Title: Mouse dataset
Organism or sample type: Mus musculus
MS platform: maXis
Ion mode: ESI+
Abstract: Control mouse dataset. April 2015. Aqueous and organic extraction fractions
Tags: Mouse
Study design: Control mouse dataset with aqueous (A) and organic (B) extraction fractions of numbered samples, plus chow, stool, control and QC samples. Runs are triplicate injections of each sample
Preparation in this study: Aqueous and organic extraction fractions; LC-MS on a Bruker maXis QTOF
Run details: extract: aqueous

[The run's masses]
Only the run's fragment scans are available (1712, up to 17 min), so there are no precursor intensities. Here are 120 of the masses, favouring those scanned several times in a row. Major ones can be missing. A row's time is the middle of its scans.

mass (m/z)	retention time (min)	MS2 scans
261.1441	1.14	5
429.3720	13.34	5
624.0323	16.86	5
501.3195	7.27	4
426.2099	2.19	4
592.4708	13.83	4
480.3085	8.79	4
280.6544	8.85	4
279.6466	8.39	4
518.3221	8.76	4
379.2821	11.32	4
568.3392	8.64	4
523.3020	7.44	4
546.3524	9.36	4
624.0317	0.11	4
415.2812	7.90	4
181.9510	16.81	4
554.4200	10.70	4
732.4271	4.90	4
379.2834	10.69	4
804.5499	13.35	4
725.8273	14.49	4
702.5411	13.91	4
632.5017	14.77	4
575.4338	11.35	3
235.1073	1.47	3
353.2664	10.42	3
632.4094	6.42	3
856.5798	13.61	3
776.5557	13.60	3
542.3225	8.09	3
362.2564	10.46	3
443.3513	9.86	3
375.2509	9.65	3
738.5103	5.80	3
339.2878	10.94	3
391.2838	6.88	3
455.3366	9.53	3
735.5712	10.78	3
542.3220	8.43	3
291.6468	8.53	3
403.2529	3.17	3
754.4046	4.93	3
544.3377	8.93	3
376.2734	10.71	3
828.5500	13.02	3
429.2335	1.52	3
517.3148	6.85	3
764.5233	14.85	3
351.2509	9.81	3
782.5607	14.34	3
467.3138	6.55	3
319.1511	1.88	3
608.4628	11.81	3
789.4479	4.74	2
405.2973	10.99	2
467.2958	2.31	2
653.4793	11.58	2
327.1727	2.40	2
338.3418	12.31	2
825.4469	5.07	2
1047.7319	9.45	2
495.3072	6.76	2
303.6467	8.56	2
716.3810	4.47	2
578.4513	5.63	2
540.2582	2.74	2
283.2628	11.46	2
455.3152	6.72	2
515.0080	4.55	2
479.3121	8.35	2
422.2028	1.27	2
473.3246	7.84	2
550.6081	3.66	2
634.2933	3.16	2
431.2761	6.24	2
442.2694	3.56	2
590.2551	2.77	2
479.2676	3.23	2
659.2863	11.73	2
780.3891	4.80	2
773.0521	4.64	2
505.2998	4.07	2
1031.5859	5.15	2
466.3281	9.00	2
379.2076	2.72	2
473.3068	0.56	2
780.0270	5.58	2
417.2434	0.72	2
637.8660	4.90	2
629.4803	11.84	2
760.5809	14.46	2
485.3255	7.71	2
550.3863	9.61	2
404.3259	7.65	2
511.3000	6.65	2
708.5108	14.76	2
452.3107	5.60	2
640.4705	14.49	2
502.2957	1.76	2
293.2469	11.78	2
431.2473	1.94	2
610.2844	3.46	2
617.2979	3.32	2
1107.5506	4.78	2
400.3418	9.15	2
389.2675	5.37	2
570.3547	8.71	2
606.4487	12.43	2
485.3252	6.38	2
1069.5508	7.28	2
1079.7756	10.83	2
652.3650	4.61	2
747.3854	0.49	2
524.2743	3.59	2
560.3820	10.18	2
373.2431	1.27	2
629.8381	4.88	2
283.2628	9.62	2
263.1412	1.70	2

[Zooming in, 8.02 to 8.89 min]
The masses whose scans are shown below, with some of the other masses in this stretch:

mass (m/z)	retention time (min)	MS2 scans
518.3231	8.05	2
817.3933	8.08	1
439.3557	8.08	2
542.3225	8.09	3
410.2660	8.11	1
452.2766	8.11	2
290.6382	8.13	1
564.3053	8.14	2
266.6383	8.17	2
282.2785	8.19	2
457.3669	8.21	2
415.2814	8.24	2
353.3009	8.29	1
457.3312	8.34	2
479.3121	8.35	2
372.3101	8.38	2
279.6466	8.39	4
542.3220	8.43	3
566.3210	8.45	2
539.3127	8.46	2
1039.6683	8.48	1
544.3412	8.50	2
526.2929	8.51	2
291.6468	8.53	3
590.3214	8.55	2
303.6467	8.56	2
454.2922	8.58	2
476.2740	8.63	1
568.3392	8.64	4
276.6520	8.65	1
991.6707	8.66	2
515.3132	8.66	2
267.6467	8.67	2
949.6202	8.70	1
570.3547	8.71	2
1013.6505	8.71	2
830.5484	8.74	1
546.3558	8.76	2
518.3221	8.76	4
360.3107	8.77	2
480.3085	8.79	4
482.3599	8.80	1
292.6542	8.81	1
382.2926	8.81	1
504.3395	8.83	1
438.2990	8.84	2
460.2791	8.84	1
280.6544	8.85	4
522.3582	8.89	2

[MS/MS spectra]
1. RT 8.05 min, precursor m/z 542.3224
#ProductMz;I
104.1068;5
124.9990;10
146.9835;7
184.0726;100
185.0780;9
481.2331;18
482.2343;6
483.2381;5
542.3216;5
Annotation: Tentatively the lipid LPC 20:5 (C28H48NO7P, [M+H]+).
Assigned peaks:
104.1068 C5H14NO+
124.9990 C2H6O4P+
146.9835 C4H4O4P+
184.0726 C5H15NO4P+
542.3216 precursor

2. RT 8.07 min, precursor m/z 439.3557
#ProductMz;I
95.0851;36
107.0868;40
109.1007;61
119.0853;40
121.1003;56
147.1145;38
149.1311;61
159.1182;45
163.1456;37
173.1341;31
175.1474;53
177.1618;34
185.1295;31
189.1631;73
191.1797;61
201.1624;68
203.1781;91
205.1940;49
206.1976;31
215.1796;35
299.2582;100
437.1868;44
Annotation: The ion is C30H47O2+.

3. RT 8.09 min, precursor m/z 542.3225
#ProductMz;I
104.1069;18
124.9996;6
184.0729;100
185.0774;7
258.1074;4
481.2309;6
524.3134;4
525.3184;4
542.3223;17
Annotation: Likely the lipid LPC 20:5 (C28H48NO7P, [M+H]+).
Assigned peaks:
104.1069 C5H14NO+
124.9996 C2H6O4P+
184.0729 C5H15NO4P+
524.3134 C28H47NO6P+ (loss of H2O)
542.3223 precursor

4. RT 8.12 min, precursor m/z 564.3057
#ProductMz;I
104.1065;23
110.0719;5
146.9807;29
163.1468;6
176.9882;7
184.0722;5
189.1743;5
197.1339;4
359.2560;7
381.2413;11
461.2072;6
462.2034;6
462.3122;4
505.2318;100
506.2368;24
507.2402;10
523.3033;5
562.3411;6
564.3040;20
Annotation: Comes out with scan 3, and together they fit one molecule, C28H48NO7P, as [M+H]+ there and [M+Na]+ here. Tentatively the lipid LPC 20:5 (C28H48NO7P, [M+Na]+).
Assigned peaks:
104.1065 C5H14NO+
146.9807 C2H5NaO4P+
163.1468 C12H19+
461.2072 C23H35NaO6P+ (loss of C5H13NO)
462.2034 C22H34NNaO6P+ (loss of C6H14O)
505.2318 C25H39NaO7P+ (loss of C3H9N)
564.3040 precursor

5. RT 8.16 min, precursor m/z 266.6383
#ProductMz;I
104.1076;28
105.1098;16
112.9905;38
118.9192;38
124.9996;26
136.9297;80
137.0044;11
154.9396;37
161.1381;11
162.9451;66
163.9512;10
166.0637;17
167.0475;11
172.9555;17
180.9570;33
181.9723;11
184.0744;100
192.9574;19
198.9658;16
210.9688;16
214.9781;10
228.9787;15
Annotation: Formula: undetermined. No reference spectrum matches.

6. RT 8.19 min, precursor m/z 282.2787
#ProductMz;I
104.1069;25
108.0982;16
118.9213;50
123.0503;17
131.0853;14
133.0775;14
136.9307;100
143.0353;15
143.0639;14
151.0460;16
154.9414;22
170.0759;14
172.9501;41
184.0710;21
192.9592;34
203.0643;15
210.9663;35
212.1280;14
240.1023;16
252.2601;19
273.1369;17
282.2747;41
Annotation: Best ion formula, uncertain: C18H36NO+. Some main peaks are unassigned, so the spectrum may be mixed.

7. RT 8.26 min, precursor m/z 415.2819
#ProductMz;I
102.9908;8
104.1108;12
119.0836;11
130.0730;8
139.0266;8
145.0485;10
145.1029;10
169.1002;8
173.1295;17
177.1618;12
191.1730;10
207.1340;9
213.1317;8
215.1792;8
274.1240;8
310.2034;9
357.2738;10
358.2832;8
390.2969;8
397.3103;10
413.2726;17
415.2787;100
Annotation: Best ion formula, uncertain: C24H40NaO4+.

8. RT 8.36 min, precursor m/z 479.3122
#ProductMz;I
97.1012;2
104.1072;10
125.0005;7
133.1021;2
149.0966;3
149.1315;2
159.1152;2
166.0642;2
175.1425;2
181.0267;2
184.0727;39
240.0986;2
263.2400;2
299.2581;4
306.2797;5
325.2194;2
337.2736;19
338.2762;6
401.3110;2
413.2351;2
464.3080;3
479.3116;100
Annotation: By mass alone: 149.0966 C10H13O+, 133.1021 C10H13+, 104.1072 C5H14NO+. Formula: undetermined. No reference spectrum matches.

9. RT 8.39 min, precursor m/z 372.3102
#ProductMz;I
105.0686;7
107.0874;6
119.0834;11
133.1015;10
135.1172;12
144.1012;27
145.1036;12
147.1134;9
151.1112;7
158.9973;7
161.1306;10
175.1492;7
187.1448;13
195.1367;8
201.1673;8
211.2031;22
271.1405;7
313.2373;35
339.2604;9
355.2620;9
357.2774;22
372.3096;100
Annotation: Best ion formula, uncertain: C21H42NO4+.

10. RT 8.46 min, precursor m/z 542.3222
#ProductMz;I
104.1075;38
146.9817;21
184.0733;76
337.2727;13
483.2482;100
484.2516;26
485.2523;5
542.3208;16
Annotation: Likely formula C26H50NO7P ([M+Na]+, ion C26H50NNaO7P+). Class: Glycerophospholipids.
Assigned peaks:
104.1075 C5H14NO+
146.9817 C2H5NaO4P+
483.2482 C23H41NaO7P+ (loss of C3H9N)
542.3208 precursor

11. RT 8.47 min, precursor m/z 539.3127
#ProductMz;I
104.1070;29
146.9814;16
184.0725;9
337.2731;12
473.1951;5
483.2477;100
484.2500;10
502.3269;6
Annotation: Losses from the precursor: C4H8 to 483.2477. By mass alone: 104.1070 C5H14NO+. Formula: undetermined. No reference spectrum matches.

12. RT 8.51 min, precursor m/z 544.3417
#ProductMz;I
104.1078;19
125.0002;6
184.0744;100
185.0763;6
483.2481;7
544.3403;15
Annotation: Likely the lipid LPC 20:4 (C28H50NO7P, [M+H]+).
Assigned peaks:
104.1078 C5H14NO+
125.0002 C2H6O4P+
544.3403 precursor

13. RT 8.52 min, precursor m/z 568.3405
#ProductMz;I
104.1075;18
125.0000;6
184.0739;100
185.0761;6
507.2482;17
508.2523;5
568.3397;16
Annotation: Likely the lipid LPC 22:6 (C30H50NO7P, [M+H]+).
Assigned peaks:
104.1075 C5H14NO+
125.0000 C2H6O4P+
184.0739 C5H15NO4P+
568.3397 precursor

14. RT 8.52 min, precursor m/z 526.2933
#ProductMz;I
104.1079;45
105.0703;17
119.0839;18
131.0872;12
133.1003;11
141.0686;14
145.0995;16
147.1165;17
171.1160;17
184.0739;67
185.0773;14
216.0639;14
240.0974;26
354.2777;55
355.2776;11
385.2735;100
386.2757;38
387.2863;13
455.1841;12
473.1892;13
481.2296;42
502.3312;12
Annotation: Best ion formula, uncertain: C27H45NO7P+.
Assigned peaks:
104.1079 C5H14NO+
105.0703 C8H9+
133.1003 C10H13+
141.0686 C11H9+
147.1165 C11H15+
171.1160 C13H15+
184.0739 C5H15NO4P+
385.2735 C25H37O3+ (loss of C2H8NO4P)
387.2863 C25H39O3+ (loss of C2H6NO4P)

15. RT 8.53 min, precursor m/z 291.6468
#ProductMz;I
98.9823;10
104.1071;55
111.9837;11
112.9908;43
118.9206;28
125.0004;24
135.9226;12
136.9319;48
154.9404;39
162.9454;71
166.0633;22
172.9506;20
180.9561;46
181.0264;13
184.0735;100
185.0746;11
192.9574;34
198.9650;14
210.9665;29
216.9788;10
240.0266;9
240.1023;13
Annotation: Formula: undetermined. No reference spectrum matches.

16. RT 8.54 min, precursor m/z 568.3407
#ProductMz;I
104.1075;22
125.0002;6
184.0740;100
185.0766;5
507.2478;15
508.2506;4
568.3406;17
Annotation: Likely the lipid LPC 22:6 (C30H50NO7P, [M+H]+).
Assigned peaks:
104.1075 C5H14NO+
125.0002 C2H6O4P+
184.0740 C5H15NO4P+
568.3406 precursor

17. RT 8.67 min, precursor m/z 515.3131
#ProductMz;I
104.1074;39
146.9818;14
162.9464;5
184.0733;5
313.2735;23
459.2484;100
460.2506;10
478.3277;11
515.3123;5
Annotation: Losses from the precursor: C4H8 to 459.2484. By mass alone: 104.1074 C5H14NO+. Formula: undetermined. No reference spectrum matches.

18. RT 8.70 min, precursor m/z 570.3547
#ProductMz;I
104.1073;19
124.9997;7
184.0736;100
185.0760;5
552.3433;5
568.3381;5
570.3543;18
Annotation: Likely the lipid LPC 22:5 (C30H52NO7P, [M+H]+).
Assigned peaks:
104.1073 C5H14NO+
124.9997 C2H6O4P+
184.0736 C5H15NO4P+
552.3433 C30H51NO6P+ (loss of H2O)
570.3543 precursor

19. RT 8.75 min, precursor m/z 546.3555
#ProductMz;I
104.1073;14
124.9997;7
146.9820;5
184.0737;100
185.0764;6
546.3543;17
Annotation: Likely the lipid LPC 20:3 (C28H52NO7P, [M+H]+).
Assigned peaks:
104.1073 C5H14NO+
124.9997 C2H6O4P+
184.0737 C5H15NO4P+
546.3543 precursor

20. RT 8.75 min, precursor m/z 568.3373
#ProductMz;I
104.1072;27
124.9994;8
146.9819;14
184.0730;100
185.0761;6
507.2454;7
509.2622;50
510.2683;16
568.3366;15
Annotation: Best ion formula, uncertain: C28H52NNaO7P+. Class: Glycerophospholipids.
Assigned peaks:
104.1072 C5H14NO+
146.9819 C2H5NaO4P+
509.2622 C25H43NaO7P+ (loss of C3H9N)
568.3366 precursor

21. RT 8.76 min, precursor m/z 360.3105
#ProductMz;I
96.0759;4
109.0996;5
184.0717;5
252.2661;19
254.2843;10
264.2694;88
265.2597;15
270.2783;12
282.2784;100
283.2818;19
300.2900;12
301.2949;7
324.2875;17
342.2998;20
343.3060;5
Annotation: Tentatively the lipid Cer 20:0;O3 (C20H41NO4, [M+H]+).
Assigned peaks:
254.2843 C17H36N+ (loss of C3H6O4)
264.2694 C18H34N+
270.2783 C17H36NO+ (loss of C3H6O3)
282.2784 C18H36NO+ (loss of C2H6O3)
300.2900 C18H38NO2+ (loss of C2H4O2)
324.2875 C20H38NO2+ (loss of 2 H2O)
342.2998 C20H40NO3+ (loss of H2O)

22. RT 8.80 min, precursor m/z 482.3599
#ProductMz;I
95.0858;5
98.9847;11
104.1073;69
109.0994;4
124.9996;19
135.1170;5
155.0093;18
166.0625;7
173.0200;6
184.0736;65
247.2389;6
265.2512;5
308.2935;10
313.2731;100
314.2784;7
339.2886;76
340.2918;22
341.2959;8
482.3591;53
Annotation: Tentatively the lipid LPE O-19:0 (C24H52NO6P, [M+H]+).
Assigned peaks:
95.0858 C7H11+
98.9847 H4O4P+
104.1073 C5H14NO+
124.9996 C2H6O4P+
135.1170 C10H15+
155.0093 C3H8O5P+
166.0625 C5H13NO3P+
173.0200 C3H10O6P+
184.0736 C5H15NO4P+
265.2512 C18H33O+
313.2731 C19H37O3+
339.2886 C21H39O3+
482.3591 precursor

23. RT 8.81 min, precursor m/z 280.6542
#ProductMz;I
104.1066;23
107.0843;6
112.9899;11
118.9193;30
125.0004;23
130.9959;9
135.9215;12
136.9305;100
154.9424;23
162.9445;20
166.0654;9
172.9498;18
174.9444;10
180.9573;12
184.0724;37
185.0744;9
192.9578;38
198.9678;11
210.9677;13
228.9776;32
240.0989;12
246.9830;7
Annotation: Likely inorganic or metal-containing ion.

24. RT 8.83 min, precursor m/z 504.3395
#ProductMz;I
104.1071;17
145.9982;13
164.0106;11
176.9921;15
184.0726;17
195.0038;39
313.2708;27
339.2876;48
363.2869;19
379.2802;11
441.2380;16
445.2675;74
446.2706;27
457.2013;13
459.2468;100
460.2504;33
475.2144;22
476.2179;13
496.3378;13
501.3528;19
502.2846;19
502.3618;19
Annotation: Elutes with scan 22, and together they fit one molecule, C24H52NO6P, as [M+H]+ there and [M+Na]+ here. So this ion is probably C24H52NNaO6P+.

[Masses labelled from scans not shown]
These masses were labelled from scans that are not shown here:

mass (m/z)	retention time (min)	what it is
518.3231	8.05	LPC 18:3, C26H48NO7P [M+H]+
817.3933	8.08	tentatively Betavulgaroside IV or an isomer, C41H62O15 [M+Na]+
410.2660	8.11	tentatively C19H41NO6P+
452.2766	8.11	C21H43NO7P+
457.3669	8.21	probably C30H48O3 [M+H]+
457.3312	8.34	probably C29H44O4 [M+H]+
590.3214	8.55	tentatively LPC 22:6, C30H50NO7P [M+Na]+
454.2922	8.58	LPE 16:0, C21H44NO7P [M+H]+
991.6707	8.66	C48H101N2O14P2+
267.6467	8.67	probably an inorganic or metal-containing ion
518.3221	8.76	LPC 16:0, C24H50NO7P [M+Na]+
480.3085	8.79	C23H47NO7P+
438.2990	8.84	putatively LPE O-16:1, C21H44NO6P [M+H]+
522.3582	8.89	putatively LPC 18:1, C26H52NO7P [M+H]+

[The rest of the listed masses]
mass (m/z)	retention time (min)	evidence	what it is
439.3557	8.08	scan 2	probably C30H47O2+
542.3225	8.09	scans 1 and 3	likely LPC 20:5, C28H48NO7P [M+H]+
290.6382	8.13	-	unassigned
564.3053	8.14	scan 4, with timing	probably [M+Na]+ of the molecule that gives 542.3225 (likely LPC 20:5)
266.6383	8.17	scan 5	unassigned
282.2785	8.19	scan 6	tentatively C18H36NO+ (the spectrum may be mixed)
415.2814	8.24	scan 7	tentatively C24H40NaO4+
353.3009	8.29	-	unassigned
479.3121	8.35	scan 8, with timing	probably [M+Na]+ of the molecule that gives 457.3312 (C29H44O4)
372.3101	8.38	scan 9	tentatively C21H42NO4+
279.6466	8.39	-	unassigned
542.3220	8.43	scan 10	probably C26H50NO7P [M+Na]+
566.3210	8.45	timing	probably [M+Na]+ of the molecule that gives 544.3412 (likely LPC 20:4)
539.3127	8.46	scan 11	unassigned
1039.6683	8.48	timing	probably [2M+H]+ of the molecule that gives 542.3220 (C26H50NO7P)
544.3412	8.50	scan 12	likely LPC 20:4, C28H50NO7P [M+H]+
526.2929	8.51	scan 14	tentatively C27H45NO7P+
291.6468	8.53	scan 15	unassigned
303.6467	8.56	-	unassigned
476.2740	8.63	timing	probably [M+Na]+ of the molecule that gives 454.2922 (LPE 16:0)
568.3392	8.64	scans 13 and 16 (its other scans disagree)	likely LPC 22:6, C30H50NO7P [M+H]+
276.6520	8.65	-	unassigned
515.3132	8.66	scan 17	unassigned
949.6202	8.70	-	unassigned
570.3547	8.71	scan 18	likely LPC 22:5, C30H52NO7P [M+H]+
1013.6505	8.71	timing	probably [2M+Na]+ of the molecule that gives 518.3221 (LPC 16:0)
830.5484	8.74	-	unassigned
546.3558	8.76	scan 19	likely LPC 20:3, C28H52NO7P [M+H]+
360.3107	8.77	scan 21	tentatively Cer 20:0;O3, C20H41NO4 [M+H]+
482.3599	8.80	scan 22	tentatively LPE O-19:0, C24H52NO6P [M+H]+
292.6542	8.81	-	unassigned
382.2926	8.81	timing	probably [M+Na]+ of the molecule that gives 360.3107 (tentatively Cer 20:0;O3)
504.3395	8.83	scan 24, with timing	probably [M+Na]+ of the molecule that gives 482.3599 (tentatively LPE O-19:0)
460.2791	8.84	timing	probably [M+Na]+ of the molecule that gives 438.2990 (putatively LPE O-16:1)
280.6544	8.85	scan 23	probably an inorganic or metal-containing ion

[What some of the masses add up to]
- At 8.09 min, 2 masses probably come from one molecule, likely LPC 20:5 (C28H48NO7P): 542.3225 [M+H]+ and 564.3053 [M+Na]+.
- At 8.34 min, 2 masses probably come from one molecule, C29H44O4: 457.3312 [M+H]+ and 479.3121 [M+Na]+.
- At 8.43 min, 2 masses probably come from one molecule, C26H50NO7P: 542.3220 [M+Na]+ and 1039.6683 [2M+H]+.
- At 8.50 min, 2 masses probably come from one molecule, likely LPC 20:4 (C28H50NO7P): 544.3412 [M+H]+ and 566.3210 [M+Na]+.
- At 8.58 min, 2 masses probably come from one molecule, LPE 16:0 (C21H44NO7P): 454.2922 [M+H]+ and 476.2740 [M+Na]+.
- At 8.76 min, 2 masses probably come from one molecule, LPC 16:0 (C24H50NO7P): 518.3221 [M+Na]+ and 1013.6505 [2M+Na]+.
- At 8.77 min, 2 masses probably come from one molecule, tentatively Cer 20:0;O3 (C20H41NO4): 360.3107 [M+H]+ and 382.2926 [M+Na]+.
- At 8.80 min, 2 masses probably come from one molecule, tentatively LPE O-19:0 (C24H52NO6P): 482.3599 [M+H]+ and 504.3395 [M+Na]+.
- At 8.84 min, 2 masses probably come from one molecule, putatively LPE O-16:1 (C21H44NO6P): 438.2990 [M+H]+ and 460.2791 [M+Na]+.